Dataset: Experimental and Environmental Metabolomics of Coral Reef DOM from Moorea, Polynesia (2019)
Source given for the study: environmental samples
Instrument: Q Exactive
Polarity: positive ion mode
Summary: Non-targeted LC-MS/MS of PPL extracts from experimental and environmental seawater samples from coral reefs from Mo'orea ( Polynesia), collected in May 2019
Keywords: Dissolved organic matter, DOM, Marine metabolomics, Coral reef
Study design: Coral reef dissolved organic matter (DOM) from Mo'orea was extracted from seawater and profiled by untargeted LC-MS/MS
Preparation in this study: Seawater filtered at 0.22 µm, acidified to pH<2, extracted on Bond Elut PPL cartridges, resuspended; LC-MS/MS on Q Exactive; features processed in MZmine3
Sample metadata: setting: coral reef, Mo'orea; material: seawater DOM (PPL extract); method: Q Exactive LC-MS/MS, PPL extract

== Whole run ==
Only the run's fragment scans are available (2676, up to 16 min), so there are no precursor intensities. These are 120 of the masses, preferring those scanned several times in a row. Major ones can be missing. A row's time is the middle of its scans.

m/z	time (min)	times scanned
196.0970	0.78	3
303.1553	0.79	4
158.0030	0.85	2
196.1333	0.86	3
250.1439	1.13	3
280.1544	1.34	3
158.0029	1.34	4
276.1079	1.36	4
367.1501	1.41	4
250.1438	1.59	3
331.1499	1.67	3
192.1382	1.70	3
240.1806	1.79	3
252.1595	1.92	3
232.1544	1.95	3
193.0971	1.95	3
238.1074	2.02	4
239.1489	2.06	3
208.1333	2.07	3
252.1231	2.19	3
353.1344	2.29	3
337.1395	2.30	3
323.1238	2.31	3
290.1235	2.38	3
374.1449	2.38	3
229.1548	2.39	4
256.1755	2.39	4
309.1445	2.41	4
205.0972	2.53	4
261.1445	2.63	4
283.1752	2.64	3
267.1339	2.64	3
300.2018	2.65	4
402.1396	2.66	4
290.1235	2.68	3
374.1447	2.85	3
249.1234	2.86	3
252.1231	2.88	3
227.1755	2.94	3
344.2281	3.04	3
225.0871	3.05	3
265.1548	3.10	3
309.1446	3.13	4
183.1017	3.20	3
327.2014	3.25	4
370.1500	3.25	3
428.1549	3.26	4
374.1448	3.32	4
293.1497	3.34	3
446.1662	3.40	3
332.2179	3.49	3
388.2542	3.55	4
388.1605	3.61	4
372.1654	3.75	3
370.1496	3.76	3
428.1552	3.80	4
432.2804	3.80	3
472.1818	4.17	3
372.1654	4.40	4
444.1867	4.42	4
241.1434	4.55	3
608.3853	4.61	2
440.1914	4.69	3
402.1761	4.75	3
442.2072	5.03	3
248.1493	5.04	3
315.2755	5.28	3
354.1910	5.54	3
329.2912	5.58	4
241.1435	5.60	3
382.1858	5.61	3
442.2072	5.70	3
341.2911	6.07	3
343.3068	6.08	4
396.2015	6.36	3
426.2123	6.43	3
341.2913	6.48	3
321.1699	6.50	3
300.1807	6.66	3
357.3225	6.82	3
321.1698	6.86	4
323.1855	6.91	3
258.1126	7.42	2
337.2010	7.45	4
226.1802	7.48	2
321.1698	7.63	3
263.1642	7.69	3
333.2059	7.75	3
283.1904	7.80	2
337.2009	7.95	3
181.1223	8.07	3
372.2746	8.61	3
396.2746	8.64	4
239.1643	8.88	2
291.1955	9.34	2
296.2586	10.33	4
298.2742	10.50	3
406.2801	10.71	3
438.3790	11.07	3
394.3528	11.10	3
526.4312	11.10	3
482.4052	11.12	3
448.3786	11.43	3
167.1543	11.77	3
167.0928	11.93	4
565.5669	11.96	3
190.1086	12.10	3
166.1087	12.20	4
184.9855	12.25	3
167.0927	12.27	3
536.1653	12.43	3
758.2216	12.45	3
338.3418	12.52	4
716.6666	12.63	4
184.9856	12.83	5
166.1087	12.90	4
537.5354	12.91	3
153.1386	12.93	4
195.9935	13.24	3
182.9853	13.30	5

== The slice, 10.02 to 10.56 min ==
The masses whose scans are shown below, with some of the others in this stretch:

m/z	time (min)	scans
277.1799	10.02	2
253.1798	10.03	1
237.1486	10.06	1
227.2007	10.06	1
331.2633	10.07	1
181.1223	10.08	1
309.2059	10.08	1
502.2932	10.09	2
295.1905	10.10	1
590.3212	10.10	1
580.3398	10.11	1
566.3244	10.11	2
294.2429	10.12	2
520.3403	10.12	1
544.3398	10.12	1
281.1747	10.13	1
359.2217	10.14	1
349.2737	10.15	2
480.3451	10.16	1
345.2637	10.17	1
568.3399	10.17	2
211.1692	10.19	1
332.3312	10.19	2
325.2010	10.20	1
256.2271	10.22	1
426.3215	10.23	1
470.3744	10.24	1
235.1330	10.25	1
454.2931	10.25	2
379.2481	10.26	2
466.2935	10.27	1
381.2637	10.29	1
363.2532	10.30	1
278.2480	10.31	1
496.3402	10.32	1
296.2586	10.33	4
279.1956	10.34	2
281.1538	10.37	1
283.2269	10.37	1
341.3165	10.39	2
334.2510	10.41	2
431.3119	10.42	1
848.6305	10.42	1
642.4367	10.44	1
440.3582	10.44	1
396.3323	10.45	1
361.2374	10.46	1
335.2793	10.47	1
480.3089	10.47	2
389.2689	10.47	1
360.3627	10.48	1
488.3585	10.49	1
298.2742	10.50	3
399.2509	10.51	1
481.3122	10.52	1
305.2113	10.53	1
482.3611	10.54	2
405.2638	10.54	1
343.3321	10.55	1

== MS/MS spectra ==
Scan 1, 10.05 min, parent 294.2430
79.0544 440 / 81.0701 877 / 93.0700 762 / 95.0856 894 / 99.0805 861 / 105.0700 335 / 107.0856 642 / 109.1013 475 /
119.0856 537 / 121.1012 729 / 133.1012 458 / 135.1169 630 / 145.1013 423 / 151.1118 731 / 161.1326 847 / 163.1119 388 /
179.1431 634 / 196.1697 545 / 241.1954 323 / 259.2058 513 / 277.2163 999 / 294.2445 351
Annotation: Composition C18H32NO2+; not identified further.

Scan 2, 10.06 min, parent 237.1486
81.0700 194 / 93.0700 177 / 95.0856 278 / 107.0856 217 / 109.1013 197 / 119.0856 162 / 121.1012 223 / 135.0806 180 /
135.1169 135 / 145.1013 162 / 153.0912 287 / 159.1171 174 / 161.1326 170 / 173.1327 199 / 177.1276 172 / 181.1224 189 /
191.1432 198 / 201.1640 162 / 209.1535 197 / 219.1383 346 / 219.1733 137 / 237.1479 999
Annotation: Composition C14H21O3+; not identified further.

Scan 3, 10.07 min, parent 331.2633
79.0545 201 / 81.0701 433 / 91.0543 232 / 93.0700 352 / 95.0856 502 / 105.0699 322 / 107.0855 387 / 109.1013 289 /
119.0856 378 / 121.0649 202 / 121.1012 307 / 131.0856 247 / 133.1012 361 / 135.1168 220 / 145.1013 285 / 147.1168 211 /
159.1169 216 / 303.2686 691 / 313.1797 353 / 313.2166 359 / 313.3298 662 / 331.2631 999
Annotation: Composition C22H35O2+; not identified further.

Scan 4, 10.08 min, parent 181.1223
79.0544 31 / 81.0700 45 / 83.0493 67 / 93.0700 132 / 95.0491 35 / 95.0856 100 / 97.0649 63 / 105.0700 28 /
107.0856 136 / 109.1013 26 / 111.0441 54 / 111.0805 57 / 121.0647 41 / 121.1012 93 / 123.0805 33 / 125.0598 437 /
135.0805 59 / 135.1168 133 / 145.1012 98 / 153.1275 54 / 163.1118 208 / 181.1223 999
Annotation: Composition C11H17O2+; not identified further.

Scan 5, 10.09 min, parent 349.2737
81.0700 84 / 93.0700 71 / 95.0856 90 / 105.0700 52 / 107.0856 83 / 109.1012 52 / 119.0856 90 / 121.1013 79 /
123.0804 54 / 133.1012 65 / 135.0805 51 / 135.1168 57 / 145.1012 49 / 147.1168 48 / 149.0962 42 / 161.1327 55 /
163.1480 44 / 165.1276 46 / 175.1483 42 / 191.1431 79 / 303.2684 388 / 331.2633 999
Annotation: Composition C22H37O3+; not identified further.
Chance of each structure for C22H36O3 [M+H]+:
CC=Cc1oc(CCCCCCCCCCCCC(=O)O)c(C)c1C (in silico), p=0.06
CCCC=Cc1oc(CCCCCCCCCCC(=O)O)c(C)c1C, p=0.06
something else, p=0.88

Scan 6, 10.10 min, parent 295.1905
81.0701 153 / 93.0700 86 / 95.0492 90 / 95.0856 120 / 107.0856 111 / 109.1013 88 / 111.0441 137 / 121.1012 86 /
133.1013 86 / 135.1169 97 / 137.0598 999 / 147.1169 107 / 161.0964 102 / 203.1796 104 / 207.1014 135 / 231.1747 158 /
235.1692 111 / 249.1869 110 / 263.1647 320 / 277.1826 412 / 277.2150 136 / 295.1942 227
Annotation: Composition C17H27O4+; not identified further.

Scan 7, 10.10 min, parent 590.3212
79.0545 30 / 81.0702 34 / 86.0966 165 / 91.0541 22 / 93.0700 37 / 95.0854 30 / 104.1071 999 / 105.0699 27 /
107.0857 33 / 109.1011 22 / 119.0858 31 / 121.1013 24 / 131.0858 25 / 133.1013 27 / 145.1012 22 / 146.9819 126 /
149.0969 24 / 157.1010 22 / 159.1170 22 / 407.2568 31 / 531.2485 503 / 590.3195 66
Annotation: Neutral losses: C3H9N to 531.2485. Tentatively the lipid LPC 22:6 (C30H50NO7P, [M+Na]+).

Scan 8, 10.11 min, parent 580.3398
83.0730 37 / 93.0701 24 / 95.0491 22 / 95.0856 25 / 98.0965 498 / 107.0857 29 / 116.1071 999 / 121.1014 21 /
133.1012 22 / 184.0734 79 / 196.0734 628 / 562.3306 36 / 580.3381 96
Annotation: Best ion formula, uncertain: C31H51NO7P+.

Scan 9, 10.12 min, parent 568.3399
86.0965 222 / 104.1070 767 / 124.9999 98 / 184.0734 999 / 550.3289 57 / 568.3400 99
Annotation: Comes out with scan 7, and together they fit one molecule, C30H50NO7P, as [M+Na]+ there and [M+H]+ here. Fragments are those of a lysophosphatidylcholine. Mass fits LPC 22:6, C30H50NO7P, as [M+H]+.

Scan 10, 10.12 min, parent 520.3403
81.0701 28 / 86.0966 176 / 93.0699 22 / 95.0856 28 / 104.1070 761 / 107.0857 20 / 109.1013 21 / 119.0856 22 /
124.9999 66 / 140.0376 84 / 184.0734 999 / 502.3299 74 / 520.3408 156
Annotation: Level 3: LPC 18:2 | C26H50NO7P | [M+H]+.

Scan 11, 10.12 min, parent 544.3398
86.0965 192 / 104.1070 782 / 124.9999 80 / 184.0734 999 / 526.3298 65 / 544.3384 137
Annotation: LPC 20:4, C28H50NO7P, [M+H]+; lysophosphatidylcholine by its class-specific fragments.

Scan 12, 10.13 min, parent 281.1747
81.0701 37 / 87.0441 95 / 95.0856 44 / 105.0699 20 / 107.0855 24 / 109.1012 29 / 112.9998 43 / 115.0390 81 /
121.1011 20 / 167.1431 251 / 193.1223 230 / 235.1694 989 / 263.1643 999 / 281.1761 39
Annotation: Likely formula C16H24O4 ([M+H]+, ion C16H25O4+).
Chance of each structure for C16H24O4 [M+H]+:
CCCCCc1oc(C(=O)CCCC(=O)O)c(C)c1C (in silico), p=0.15
something else, p=0.85

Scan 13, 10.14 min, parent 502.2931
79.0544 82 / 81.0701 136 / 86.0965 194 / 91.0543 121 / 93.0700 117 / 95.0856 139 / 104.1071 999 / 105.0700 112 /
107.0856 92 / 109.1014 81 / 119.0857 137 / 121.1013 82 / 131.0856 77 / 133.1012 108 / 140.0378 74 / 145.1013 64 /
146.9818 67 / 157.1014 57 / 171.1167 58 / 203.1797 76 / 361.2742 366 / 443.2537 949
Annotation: Neutral losses: C2H8NO4P to 361.2742. Tentatively the lipid LPE 20:4 (C25H44NO7P, [M+H]+).

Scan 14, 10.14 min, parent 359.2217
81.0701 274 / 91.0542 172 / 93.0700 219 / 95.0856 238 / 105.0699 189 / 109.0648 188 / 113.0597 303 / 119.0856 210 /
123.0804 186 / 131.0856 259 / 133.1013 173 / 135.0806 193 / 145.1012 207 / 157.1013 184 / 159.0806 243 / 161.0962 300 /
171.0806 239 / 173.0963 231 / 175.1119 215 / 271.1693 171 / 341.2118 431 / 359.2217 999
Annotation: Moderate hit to Canrenoic acid, C1(O)(CCC(=O)O)CCC2C3C=CC4=CC(=O)CCC4(C)C3CCC21C; C22H30O4 as [M+H]+. The formula is firmer than the structure.

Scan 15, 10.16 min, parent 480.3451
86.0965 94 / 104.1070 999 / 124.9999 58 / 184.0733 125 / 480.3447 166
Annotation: Composition C24H51NO6P+; not identified further. Likely class: Glycerophospholipids.

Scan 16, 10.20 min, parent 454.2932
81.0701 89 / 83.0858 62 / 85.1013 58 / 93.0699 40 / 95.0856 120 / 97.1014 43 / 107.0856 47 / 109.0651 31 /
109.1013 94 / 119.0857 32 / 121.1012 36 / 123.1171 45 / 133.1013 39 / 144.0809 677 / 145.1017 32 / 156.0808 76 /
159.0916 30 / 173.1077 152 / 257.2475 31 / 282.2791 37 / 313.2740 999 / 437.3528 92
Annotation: Fragments are those of a lysophosphatidylethanolamine. Mass fits LPE 16:0, C21H44NO7P, as [M+H]+.

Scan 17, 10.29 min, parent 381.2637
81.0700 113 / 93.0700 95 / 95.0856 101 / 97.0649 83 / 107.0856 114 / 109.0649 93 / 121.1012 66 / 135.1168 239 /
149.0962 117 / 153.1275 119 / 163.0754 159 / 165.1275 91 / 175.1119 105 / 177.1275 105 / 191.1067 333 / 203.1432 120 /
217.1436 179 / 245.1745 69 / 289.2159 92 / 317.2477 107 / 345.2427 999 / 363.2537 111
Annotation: Best ion formula, uncertain: C22H37O5+.

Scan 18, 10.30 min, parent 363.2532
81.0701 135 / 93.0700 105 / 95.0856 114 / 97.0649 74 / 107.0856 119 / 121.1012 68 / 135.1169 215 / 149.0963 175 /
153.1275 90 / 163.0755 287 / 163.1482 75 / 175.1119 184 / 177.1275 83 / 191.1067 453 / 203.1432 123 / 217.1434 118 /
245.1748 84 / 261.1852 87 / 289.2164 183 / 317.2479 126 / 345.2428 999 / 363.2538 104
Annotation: Likely formula C22H34O4 ([M+H]+, ion C22H35O4+).

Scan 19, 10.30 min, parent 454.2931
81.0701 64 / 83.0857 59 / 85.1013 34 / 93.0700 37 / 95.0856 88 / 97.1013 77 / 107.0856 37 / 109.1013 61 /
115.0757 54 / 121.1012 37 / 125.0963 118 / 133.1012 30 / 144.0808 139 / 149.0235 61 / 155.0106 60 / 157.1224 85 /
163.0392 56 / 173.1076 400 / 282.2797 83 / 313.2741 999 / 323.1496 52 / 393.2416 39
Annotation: [M+H]+ of LPE 16:0, C21H44NO7P (rule-based lipid annotation).

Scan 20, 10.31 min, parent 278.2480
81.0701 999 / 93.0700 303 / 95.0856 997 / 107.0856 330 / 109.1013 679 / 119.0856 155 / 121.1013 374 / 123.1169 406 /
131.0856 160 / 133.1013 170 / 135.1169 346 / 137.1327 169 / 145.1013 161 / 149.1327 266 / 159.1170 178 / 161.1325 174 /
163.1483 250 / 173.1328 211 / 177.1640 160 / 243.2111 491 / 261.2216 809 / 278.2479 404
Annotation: Composition C18H32NO+; not identified further.

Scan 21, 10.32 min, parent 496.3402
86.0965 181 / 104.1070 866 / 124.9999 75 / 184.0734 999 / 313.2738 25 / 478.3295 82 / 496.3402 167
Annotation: Lipid: LPC 16:0 (C24H50NO7P, [M+H]+).

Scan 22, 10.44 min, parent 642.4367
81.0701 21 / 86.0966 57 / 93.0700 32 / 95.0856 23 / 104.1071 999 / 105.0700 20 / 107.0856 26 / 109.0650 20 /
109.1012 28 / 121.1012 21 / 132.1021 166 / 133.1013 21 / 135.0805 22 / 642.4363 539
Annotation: Best ion formula, uncertain: C38H60NO7+.
Chance of each structure for C38H59NO7 [M+H]+:
CCC=CCC=CCC=CCC=CCC=CCC=CCC=CCC=CCCC(=O)OCC(O)COC(OCC[N+](C)(C)C)C(=O)[O-] (in silico), p=0.14
something else, p=0.86

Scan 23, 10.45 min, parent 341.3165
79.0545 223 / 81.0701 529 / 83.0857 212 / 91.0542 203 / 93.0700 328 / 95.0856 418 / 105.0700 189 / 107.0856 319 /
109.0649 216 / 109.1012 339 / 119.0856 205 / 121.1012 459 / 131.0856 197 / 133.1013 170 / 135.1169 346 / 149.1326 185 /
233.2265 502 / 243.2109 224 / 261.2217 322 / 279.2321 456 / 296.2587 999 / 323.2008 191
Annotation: Composition C20H41N2O2+; not identified further. This ion alone may not settle the call.

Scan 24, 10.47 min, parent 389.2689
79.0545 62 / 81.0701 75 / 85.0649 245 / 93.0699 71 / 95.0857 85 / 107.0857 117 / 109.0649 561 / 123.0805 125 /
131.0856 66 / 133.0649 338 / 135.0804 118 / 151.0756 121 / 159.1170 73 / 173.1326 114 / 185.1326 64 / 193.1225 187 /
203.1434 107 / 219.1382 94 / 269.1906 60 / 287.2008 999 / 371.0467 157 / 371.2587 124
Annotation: Composition C24H37O4+; not identified further.

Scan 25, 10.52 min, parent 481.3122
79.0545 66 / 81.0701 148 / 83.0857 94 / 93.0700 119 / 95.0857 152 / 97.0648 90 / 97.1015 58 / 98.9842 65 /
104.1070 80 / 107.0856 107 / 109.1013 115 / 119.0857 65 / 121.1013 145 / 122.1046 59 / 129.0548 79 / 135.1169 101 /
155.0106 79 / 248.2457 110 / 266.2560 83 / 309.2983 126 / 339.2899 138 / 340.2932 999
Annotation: Neutral losses: C2H8NO4P to 340.2932. Composition C23H47NO7P+; not identified further. What was isolated is the M+1 isotope of that ion.

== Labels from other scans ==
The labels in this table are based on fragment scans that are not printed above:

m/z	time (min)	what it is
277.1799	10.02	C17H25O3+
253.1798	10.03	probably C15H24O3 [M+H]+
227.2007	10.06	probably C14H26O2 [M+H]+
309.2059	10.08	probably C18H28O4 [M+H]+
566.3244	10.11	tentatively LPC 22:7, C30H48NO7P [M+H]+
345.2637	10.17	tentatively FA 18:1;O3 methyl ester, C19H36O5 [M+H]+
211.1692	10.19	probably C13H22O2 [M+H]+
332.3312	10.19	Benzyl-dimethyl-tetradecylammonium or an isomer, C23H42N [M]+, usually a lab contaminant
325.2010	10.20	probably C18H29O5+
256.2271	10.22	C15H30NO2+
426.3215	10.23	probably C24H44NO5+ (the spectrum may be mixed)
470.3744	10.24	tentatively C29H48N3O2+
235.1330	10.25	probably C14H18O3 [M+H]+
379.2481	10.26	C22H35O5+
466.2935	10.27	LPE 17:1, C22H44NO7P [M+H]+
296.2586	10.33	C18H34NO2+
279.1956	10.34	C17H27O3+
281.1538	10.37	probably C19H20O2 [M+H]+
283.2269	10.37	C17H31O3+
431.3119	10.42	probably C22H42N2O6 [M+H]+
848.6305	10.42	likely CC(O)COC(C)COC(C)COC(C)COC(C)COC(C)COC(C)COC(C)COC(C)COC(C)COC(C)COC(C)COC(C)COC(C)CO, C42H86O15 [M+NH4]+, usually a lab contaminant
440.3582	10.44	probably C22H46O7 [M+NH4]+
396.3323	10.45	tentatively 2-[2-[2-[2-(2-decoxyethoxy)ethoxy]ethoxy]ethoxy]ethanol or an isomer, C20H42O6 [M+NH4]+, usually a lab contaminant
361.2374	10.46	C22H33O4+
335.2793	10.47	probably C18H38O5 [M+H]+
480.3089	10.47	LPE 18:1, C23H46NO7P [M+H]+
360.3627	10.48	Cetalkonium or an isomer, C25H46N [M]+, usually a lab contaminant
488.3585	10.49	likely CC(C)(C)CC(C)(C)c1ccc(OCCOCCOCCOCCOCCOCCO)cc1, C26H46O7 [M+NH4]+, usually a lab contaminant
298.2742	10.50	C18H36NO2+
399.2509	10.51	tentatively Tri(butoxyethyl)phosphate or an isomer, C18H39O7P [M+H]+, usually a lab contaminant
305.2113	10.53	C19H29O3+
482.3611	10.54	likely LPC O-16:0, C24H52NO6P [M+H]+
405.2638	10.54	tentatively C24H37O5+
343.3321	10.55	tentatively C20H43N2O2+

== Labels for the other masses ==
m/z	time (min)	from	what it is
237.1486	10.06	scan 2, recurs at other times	C14H21O3+ (perhaps background, or a peak's tail)
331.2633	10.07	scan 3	C22H35O2+
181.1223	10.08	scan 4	C11H17O2+
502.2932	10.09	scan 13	tentatively LPE 20:4, C25H44NO7P [M+H]+
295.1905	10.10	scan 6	C17H27O4+
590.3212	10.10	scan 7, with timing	probably [M+Na]+ of the molecule that gives 568.3399 (LPC 22:6)
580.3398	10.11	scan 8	tentatively C31H51NO7P+
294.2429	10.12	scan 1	C18H32NO2+
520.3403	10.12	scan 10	LPC 18:2, C26H50NO7P [M+H]+
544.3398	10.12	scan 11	LPC 20:4, C28H50NO7P [M+H]+
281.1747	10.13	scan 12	probably C16H24O4 [M+H]+
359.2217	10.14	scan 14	tentatively Canrenoic acid or an isomer, C22H30O4 [M+H]+
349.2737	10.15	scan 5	C22H37O3+
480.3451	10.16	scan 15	C24H51NO6P+
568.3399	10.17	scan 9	LPC 22:6, C30H50NO7P [M+H]+
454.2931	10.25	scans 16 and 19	LPE 16:0, C21H44NO7P [M+H]+
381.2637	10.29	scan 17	tentatively C22H37O5+
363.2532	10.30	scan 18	probably C22H34O4 [M+H]+
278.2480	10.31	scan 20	C18H32NO+
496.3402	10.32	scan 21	LPC 16:0, C24H50NO7P [M+H]+
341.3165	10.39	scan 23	probably C20H41N2O2+
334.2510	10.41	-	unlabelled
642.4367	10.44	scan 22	tentatively C38H60NO7+
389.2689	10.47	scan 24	C24H37O4+
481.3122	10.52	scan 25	perhaps an isotope peak of C23H47NO7P+

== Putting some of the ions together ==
- At 10.17 min, 2 masses probably come from one molecule, LPC 22:6 (C30H50NO7P): 568.3399 [M+H]+ and 590.3212 [M+Na]+.